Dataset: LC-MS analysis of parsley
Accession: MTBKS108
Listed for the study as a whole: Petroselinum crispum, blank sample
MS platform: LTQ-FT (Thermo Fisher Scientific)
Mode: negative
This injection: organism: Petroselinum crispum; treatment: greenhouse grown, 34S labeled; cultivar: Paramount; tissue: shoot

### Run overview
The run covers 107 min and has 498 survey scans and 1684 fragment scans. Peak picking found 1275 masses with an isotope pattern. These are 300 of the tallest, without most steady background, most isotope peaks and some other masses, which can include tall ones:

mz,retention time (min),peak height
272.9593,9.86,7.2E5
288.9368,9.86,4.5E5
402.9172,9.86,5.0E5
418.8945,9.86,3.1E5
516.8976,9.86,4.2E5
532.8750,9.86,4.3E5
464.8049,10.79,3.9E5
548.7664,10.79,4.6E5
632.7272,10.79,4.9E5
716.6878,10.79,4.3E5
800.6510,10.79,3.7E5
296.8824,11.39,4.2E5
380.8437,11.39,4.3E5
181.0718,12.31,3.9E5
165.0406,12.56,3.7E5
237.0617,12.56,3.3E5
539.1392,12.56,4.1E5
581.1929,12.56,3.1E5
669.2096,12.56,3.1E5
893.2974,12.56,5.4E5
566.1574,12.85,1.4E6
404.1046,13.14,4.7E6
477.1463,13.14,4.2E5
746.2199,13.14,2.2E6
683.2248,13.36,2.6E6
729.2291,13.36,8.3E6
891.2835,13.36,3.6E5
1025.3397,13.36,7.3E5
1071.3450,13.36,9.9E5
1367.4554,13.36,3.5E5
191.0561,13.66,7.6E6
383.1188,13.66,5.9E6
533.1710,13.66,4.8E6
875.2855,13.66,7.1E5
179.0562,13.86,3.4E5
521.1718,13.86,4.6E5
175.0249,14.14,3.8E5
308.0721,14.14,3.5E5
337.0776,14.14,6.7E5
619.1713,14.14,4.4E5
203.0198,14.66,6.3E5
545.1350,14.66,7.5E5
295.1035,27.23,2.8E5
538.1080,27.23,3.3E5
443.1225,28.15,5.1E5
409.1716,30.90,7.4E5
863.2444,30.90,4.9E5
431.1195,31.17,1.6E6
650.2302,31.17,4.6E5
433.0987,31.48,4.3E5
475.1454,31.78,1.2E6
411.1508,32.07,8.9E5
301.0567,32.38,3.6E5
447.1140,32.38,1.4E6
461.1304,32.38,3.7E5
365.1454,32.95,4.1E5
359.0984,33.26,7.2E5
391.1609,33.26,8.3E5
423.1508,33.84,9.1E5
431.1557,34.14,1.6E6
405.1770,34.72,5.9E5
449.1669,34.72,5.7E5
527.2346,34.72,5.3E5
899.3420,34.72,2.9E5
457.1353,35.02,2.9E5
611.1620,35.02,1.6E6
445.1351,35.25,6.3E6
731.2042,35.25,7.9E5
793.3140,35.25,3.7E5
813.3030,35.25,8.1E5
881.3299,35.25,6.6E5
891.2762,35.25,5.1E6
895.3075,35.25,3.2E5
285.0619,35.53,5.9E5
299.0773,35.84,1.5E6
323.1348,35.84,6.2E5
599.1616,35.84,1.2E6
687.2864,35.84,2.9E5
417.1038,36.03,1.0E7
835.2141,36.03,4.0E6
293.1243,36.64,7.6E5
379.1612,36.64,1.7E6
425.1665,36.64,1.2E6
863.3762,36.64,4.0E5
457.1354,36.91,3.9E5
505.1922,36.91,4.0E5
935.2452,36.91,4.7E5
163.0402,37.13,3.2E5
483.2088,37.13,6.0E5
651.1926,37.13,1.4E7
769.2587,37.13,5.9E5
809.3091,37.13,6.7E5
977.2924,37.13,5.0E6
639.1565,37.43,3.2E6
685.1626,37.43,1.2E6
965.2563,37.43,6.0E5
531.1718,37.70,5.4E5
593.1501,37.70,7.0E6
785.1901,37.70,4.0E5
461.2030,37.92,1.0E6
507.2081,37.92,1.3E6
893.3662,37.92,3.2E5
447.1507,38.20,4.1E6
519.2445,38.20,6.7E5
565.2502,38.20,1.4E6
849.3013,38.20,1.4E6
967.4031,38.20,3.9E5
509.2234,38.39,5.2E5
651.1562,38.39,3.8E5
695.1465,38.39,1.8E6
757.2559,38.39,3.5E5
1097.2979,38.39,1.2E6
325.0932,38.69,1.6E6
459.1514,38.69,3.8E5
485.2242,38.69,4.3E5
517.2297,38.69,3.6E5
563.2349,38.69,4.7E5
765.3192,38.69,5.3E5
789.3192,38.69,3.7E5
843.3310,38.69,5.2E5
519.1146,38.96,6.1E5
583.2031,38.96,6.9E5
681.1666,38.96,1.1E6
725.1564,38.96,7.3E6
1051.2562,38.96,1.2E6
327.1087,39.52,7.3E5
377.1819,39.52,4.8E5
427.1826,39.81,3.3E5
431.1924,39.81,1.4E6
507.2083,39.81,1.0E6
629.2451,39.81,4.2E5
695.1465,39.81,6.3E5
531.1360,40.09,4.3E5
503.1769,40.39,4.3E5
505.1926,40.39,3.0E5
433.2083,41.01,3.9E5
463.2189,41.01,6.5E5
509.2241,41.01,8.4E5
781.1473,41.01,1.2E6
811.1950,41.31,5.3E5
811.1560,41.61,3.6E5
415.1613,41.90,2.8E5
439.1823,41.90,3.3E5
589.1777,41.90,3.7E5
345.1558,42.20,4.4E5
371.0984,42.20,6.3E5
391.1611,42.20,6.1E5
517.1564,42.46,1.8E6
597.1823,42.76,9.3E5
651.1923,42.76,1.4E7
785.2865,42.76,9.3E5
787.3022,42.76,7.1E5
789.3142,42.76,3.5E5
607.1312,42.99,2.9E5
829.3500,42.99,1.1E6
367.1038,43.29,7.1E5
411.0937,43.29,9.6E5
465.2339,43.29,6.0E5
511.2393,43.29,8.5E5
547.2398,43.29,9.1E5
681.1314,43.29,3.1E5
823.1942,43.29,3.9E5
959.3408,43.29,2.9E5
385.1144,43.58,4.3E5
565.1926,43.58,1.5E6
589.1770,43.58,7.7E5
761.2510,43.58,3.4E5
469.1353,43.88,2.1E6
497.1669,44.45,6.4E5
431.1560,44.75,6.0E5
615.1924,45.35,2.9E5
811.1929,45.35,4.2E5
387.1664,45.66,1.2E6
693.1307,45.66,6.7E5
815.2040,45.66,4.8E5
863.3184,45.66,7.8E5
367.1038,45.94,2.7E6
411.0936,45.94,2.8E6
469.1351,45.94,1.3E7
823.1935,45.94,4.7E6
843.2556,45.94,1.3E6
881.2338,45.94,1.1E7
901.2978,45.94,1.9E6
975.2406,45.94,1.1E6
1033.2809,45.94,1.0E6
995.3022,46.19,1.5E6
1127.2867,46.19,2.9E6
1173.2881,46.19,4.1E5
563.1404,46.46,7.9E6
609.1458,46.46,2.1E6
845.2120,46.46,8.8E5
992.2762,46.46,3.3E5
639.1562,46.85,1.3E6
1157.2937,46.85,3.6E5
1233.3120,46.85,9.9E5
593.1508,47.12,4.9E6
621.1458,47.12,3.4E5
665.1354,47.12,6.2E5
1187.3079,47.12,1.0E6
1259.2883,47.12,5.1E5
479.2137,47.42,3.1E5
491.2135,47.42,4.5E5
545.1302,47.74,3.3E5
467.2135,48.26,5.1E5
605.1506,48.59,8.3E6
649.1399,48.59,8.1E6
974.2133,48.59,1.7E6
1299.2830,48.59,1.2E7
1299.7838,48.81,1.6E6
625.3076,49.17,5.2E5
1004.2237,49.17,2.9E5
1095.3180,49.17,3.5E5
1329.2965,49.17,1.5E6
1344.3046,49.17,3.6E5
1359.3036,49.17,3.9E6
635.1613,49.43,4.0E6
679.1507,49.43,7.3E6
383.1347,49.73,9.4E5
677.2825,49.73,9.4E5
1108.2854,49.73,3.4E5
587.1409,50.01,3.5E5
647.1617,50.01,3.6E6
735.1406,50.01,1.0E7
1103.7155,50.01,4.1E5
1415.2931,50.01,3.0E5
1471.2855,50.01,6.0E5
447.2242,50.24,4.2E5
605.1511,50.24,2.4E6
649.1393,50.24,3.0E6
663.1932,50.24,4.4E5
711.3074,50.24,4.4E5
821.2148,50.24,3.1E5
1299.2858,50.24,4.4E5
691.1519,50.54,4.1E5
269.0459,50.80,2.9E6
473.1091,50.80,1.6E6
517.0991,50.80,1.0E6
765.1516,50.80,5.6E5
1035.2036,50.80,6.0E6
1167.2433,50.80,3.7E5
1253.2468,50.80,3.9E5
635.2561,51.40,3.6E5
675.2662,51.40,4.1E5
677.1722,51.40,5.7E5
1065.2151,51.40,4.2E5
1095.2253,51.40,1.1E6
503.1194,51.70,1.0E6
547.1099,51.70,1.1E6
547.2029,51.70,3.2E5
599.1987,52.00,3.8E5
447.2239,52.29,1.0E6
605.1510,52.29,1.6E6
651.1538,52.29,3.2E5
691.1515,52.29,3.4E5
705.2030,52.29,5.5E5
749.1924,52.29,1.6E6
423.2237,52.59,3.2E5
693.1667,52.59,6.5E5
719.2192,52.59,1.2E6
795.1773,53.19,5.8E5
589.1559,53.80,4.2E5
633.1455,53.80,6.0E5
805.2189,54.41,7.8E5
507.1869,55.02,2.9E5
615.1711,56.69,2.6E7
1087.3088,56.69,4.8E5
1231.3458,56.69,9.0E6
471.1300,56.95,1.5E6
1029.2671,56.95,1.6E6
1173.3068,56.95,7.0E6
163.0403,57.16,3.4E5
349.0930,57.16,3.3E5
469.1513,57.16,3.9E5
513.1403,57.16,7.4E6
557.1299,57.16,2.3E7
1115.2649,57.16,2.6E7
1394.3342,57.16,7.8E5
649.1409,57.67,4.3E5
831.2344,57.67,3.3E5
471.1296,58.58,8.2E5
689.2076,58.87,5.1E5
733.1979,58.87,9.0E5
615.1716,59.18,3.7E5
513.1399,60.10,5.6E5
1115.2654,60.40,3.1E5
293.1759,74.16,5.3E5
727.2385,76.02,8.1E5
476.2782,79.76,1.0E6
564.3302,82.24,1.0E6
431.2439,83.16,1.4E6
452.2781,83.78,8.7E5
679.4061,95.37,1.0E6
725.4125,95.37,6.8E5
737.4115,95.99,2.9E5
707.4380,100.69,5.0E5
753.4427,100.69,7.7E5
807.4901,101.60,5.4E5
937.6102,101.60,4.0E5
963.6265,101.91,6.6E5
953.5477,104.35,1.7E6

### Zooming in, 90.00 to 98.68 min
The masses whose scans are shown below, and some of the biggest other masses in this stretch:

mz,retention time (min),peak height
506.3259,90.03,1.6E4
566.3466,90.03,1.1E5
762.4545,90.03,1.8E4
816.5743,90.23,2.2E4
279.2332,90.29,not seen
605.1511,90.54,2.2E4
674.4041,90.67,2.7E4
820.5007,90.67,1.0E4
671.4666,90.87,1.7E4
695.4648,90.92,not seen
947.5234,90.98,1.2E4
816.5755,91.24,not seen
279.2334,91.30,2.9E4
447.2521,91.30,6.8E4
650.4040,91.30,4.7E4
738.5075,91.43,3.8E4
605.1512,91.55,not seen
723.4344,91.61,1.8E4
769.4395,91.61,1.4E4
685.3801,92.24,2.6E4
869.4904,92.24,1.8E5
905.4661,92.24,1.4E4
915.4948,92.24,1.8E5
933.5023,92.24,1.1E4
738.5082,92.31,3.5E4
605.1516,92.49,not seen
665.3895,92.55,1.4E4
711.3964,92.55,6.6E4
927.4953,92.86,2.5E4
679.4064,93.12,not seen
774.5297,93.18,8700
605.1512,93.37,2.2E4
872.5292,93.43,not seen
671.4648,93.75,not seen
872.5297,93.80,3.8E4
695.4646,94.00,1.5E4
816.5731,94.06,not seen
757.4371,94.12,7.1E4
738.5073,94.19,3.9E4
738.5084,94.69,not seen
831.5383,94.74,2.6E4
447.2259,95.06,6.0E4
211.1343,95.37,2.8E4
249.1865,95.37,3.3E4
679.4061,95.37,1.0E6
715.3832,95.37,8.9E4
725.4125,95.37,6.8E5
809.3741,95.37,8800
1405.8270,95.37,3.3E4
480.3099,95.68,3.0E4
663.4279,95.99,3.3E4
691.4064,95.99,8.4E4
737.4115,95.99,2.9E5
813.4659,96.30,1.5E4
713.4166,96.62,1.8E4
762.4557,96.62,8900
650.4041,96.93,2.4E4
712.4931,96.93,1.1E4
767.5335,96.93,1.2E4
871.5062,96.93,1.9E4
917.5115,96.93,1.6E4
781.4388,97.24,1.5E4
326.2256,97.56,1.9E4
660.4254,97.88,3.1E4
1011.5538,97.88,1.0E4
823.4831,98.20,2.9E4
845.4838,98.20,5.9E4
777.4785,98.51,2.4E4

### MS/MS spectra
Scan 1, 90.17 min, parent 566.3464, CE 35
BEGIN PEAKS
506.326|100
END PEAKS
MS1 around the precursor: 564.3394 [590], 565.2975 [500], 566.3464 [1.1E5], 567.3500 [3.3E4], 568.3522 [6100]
Composition C27H53NO9P-; not identified further.
Annotated peaks:
506.326 = C25H49NO7P- (C2H4O2 lost)

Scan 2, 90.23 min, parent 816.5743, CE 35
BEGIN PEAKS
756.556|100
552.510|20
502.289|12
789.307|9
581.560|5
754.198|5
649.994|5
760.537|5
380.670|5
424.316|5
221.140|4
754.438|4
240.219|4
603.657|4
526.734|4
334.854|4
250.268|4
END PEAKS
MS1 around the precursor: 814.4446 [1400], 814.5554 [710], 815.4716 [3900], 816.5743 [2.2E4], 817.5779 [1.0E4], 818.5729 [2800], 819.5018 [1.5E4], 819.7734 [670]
Composition C44H83NO10P-; not identified further. Class: Glycerophospholipids.
Annotated peaks:
756.556 = C42H79NO8P- (C2H4O2 lost)

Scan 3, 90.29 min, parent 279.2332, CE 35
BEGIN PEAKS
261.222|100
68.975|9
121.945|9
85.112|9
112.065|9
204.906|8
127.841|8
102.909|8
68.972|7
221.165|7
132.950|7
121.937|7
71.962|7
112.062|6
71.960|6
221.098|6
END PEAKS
Ion C18H31O2-, likely [M-H]- of C18H32O2; structure open.
Annotated peaks:
261.222 = C18H29O- (H2O lost)

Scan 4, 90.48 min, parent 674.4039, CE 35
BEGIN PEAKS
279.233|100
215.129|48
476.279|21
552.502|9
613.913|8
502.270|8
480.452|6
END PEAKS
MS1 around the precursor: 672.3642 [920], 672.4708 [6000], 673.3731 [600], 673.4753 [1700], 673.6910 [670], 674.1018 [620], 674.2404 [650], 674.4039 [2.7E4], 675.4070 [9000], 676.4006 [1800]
A weak lead: PS 28:2, C34H62NO10P, [M-H]-.
Annotated peaks:
476.279 = C23H43NO7P- (C11H18O3 lost)
279.233 = C18H31O2-
215.129 = C11H19O4-

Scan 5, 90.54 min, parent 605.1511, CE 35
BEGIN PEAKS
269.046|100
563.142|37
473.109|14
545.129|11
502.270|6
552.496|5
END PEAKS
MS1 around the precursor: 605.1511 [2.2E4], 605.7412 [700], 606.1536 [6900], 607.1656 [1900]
Composition C28H29O15-; not identified further.
Annotated peaks:
563.142 = C26H27O14- (C2H2O lost)
545.129 = C26H25O13- (C2H4O2 lost)
473.109 = C23H21O11- (C5H8O4 lost)
269.046 = C15H9O5-

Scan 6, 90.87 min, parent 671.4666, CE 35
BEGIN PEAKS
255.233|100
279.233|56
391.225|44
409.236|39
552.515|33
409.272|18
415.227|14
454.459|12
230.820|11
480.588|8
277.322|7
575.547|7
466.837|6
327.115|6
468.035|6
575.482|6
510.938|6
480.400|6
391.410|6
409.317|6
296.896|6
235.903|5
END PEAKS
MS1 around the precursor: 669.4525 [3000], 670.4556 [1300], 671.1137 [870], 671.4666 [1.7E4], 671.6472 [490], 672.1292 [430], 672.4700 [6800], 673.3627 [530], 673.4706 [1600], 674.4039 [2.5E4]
Composition C37H68O8P-; not identified further. Class: Glycerophospholipids.
Annotated peaks:
415.227 = C21H36O6P-
409.272 = C20H42O6P-
409.236 = C19H38O7P-
391.225 = C19H36O6P-
327.115 = C19H20O3P-
279.233 = C18H31O2-
255.233 = C16H31O2-

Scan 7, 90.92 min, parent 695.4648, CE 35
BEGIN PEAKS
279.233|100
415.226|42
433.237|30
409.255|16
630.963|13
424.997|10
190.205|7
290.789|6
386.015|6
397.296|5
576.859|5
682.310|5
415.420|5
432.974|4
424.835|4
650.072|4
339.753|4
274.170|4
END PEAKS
Composition C39H68O8P-; not identified further. Class: Glycerophospholipids.
Annotated peaks:
433.237 = C21H38O7P-
415.226 = C21H36O6P-
397.296 = C23H41O5-
279.233 = C18H31O2-

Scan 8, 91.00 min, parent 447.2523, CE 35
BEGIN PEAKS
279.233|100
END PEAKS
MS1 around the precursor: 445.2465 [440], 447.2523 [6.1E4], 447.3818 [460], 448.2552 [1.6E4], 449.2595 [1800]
Tentatively CCCCCC=CCC=CCCCCCCCC(=O)OCC(O)COP(=O)(O)OC or a related isomer (C22H41O7P, [M-H]-). Class: Glycerophospholipids.
Possible structures for C22H41O7P [M-H]- (probability):
CCCCCC=CCC=CCCCCCCCC(=O)OCC(O)COP(=O)(O)OC (0.34)
CCCCCC=CCC=CCCCCCCCC(=O)OC(CO)COP(=O)(O)OC (in silico) (0.06)
none of these (0.60)
Annotated peaks:
279.233 = C18H31O2- (C4H9O5P lost)

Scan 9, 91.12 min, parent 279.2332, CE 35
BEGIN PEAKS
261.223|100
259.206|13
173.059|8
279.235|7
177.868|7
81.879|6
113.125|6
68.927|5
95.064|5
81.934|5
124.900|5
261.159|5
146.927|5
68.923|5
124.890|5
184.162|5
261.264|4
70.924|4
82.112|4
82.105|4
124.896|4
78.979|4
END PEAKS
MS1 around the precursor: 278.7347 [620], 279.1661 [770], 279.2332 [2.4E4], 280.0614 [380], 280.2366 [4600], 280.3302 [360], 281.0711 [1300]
Comes out with scan 8, whose fragments include this mass, so it may be a piece broken off in the ion source. From this scan alone: Composition C18H31O2-; not identified further.
Annotated peaks:
279.235 = C18H31O2- precursor
261.223 = C18H29O- (H2O lost)

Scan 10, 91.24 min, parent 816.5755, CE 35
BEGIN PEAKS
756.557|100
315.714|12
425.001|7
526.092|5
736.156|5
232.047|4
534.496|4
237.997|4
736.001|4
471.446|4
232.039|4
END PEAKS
Ion formula probably C44H83NO10P-.
Annotated peaks:
756.557 = C42H79NO8P- (C2H4O2 lost)
237.997 = C2H9NO10P-
232.047 = C8H10NO7-
232.039 = C8H11NO5P-

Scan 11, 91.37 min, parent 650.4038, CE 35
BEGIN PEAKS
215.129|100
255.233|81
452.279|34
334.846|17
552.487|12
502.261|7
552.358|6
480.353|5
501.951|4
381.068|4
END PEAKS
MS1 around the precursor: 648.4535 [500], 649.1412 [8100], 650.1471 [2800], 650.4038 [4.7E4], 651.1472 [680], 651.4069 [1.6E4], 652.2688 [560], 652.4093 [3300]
Ion formula probably C32H61NO10P-.
Annotated peaks:
452.279 = C21H43NO7P- (C11H18O3 lost)
255.233 = C16H31O2-
215.129 = C11H19O4-

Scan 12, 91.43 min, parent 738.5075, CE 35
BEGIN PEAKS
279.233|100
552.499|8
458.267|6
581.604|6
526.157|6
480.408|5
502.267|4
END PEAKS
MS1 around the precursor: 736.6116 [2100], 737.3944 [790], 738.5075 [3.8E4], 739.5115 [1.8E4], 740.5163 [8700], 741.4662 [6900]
Ion C41H73NO8P-, likely [M-H]- of C41H74NO8P; structure open. Class: Glycerophospholipids.
Annotated peaks:
552.499 = C34H66NO4- (C7H7O4P lost)
480.408 = C29H54NO4-
458.267 = C23H41NO6P-
279.233 = C18H31O2-

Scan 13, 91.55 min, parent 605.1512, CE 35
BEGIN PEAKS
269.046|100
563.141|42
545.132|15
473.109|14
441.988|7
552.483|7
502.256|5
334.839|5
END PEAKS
Composition C28H29O15-; not identified further.
Annotated peaks:
563.141 = C26H27O14- (C2H2O lost)
545.132 = C26H25O13- (C2H4O2 lost)
473.109 = C23H21O11- (C5H8O4 lost)
269.046 = C15H9O5-

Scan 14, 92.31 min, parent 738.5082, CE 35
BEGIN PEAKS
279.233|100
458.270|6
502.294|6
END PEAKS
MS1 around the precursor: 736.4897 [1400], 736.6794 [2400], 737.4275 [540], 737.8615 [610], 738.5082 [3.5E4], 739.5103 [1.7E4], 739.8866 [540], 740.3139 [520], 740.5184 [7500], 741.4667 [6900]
Ion C41H73NO8P-, likely [M-H]- of C41H74NO8P; structure open. Class: Glycerophospholipids.
Annotated peaks:
502.294 = C25H45NO7P-
458.270 = C23H41NO6P-
279.233 = C18H31O2-

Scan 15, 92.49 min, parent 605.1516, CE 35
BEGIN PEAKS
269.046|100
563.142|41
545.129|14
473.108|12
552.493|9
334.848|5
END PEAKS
Composition C28H29O15-; not identified further.
Annotated peaks:
563.142 = C26H27O14- (C2H2O lost)
545.129 = C26H25O13- (C2H4O2 lost)
473.108 = C23H21O11- (C5H8O4 lost)
269.046 = C15H9O5-

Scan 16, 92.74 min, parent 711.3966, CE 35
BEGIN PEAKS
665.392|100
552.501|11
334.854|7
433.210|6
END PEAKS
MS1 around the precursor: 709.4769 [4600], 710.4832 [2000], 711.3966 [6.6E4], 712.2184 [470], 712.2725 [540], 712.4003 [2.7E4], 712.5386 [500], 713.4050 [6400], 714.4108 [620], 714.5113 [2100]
Ion formula probably C37H59O13-.
Annotated peaks:
665.392 = C36H57O11- (CH2O2 lost)

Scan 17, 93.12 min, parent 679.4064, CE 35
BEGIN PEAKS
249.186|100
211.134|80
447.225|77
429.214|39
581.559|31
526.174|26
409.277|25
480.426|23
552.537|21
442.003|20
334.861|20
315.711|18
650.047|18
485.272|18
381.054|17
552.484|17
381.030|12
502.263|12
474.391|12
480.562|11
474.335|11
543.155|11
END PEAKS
Ion formula probably C37H59O11-.
Annotated peaks:
474.335 = C29H46O5-•
447.225 = C21H35O10-
429.214 = C21H33O9-
409.277 = C27H37O3-
249.186 = C16H25O2-
211.134 = C12H19O3-

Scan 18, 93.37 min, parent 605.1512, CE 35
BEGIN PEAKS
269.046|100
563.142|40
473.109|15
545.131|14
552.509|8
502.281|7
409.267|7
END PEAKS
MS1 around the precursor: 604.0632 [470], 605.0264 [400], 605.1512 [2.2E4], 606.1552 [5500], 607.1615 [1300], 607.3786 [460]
Composition C28H29O15-; not identified further.
Annotated peaks:
563.142 = C26H27O14- (C2H2O lost)
545.131 = C26H25O13- (C2H4O2 lost)
473.109 = C23H21O11- (C5H8O4 lost)
269.046 = C15H9O5-

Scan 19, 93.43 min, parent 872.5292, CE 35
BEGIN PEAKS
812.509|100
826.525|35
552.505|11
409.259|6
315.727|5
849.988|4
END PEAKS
Composition C45H79NO13P-; not identified further.
Annotated peaks:
826.525 = C44H77NO11P- (CH2O2 lost)
812.509 = C43H75NO11P- (C2H4O2 lost)
409.259 = C23H37O6-

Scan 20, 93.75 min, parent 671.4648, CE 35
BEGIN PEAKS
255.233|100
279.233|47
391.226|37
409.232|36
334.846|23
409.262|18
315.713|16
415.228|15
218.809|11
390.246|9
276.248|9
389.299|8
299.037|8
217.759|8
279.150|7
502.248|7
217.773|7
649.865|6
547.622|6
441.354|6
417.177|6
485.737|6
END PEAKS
Composition C37H68O8P-; not identified further. Class: Glycerophospholipids.
Annotated peaks:
391.226 = C19H36O6P-
279.233 = C18H31O2-
255.233 = C16H31O2-

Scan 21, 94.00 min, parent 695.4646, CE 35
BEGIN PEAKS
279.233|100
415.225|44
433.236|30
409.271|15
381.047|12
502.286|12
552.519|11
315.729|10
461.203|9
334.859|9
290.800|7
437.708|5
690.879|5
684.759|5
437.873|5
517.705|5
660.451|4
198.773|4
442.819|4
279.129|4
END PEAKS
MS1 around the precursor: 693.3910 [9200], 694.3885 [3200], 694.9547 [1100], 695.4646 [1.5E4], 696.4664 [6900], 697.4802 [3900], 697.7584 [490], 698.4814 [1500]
Composition C39H68O8P-; not identified further. Class: Glycerophospholipids.
Annotated peaks:
433.236 = C21H38O7P-
415.225 = C21H36O6P-
409.271 = C20H42O6P-
279.233 = C18H31O2-

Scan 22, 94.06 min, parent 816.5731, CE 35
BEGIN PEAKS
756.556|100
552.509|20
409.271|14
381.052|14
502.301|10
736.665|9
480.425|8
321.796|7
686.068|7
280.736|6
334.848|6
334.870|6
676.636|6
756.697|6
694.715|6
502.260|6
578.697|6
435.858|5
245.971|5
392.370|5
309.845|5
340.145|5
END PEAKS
Ion formula probably C44H83NO10P-.
Annotated peaks:
756.556 = C42H79NO8P- (C2H4O2 lost)
409.271 = C20H42O6P-

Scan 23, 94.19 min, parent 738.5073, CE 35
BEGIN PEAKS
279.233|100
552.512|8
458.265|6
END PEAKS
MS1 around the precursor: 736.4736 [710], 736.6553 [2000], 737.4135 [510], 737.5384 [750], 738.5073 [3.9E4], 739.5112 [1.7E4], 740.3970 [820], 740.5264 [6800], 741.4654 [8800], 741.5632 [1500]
Ion C41H73NO8P-, likely [M-H]- of C41H74NO8P; structure open. Class: Glycerophospholipids.
Annotated peaks:
279.233 = C18H31O2-

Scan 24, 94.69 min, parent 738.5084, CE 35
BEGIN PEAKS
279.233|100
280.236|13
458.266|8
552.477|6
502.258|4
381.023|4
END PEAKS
Ion C41H73NO8P-, likely [M-H]- of C41H74NO8P; structure open. Class: Glycerophospholipids.
Annotated peaks:
502.258 = C24H41NO8P-
458.266 = C23H41NO6P-
279.233 = C18H31O2-

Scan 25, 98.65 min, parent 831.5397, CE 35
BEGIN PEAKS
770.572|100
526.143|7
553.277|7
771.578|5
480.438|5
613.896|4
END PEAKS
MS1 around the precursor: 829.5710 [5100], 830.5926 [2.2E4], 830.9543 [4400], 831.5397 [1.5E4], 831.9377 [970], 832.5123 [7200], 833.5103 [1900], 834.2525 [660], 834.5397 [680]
Ion formula probably C44H80O12P-. Much of the strong signal is not assigned to this ion.

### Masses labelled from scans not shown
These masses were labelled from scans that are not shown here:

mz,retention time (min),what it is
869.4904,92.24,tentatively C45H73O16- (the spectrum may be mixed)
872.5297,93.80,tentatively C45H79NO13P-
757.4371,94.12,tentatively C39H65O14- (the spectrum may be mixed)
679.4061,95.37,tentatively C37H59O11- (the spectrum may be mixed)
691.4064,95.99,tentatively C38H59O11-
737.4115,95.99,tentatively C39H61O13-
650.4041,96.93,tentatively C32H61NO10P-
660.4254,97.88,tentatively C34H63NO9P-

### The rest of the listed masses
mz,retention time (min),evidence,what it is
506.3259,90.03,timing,probably an in-source fragment of the molecule that gives 566.3466 (C27H53NO9P-)
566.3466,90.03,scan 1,C27H53NO9P-
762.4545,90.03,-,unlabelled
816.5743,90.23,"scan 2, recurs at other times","C44H83NO10P- (perhaps background, or a peak's tail)"
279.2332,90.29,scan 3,"probably C18H32O2 [M-H]- (not in the survey scan, so doubtful)"
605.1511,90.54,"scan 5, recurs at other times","C28H29O15- (perhaps background, or a peak's tail)"
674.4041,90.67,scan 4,"tentatively PS 28:2, C34H62NO10P [M-H]-"
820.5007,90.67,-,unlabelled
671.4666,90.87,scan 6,C37H68O8P-
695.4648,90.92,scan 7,"C39H68O8P- (not in the survey scan, so doubtful)"
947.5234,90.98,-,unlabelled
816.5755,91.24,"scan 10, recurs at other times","tentatively C44H83NO10P- (not in the survey scan, so doubtful) (perhaps background, or a peak's tail)"
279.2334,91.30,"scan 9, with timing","C18H31O2-, probably an in-source fragment of the molecule that gives 447.2521 (tentatively CCCCCC=CCC=CCCCCCCCC(=O)OCC(O)COP(=O)(O)OC or an isomer)"
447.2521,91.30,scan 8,"tentatively CCCCCC=CCC=CCCCCCCCC(=O)OCC(O)COP(=O)(O)OC or an isomer, C22H41O7P [M-H]-"
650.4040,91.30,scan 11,tentatively C32H61NO10P-
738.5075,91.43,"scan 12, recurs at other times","probably C41H74NO8P [M-H]- (perhaps background, or a peak's tail)"
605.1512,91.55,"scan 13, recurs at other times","C28H29O15- (not in the survey scan, so doubtful) (perhaps background, or a peak's tail)"
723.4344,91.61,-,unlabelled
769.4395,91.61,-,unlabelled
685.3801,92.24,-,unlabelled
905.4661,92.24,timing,probably [M+Cl]- of the molecule that gives 869.4904 (tentatively C45H74O16)
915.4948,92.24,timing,probably [M+HCOO]- of the molecule that gives 869.4904 (tentatively C45H74O16)
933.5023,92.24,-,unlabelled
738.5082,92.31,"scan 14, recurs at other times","probably C41H74NO8P [M-H]- (perhaps background, or a peak's tail)"
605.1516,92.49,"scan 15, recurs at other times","C28H29O15- (not in the survey scan, so doubtful) (perhaps background, or a peak's tail)"
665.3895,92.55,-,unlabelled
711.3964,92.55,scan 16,tentatively C37H59O13-
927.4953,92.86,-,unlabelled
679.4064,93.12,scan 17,"tentatively C37H59O11- (not in the survey scan, so doubtful)"
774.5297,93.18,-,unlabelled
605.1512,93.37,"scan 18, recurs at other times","C28H29O15- (perhaps background, or a peak's tail)"
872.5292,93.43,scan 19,"C45H79NO13P- (not in the survey scan, so doubtful)"
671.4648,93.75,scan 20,"C37H68O8P- (not in the survey scan, so doubtful)"
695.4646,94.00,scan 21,C39H68O8P-
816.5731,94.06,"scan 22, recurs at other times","tentatively C44H83NO10P- (not in the survey scan, so doubtful) (perhaps background, or a peak's tail)"
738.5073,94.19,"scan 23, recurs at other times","probably C41H74NO8P [M-H]- (perhaps background, or a peak's tail)"
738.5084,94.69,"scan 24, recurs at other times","probably C41H74NO8P [M-H]- (not in the survey scan, so doubtful) (perhaps background, or a peak's tail)"
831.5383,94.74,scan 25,tentatively C44H80O12P- (the spectrum may be mixed)
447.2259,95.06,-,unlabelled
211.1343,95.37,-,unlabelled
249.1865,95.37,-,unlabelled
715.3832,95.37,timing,probably [M+Cl]- of the molecule that gives 679.4061 (tentatively C37H60O11)
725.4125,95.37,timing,probably [M+HCOO]- of the molecule that gives 679.4061 (tentatively C37H60O11)
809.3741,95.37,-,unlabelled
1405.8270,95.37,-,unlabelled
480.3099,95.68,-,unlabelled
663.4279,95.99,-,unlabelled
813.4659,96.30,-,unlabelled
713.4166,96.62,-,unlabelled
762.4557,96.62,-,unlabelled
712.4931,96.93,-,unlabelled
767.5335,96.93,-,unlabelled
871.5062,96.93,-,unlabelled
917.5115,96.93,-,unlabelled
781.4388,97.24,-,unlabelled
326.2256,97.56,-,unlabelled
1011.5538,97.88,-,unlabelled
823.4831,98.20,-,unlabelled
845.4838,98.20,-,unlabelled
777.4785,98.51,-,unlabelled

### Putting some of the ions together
- At 91.30 min, 2 masses probably come from one molecule, tentatively CCCCCC=CCC=CCCCCCCCC(=O)OCC(O)COP(=O)(O)OC or an isomer (C22H41O7P): 447.2521 [M-H]- and 279.2334 fragment.
- At 92.24 min, 3 masses probably come from one molecule, C45H74O16: 869.4904 [M-H]-, 915.4948 [M+HCOO]- and 905.4661 [M+Cl]-.
- At 95.37 min, 3 masses probably come from one molecule, C37H60O11: 679.4061 [M-H]-, 725.4125 [M+HCOO]- and 715.3832 [M+Cl]-.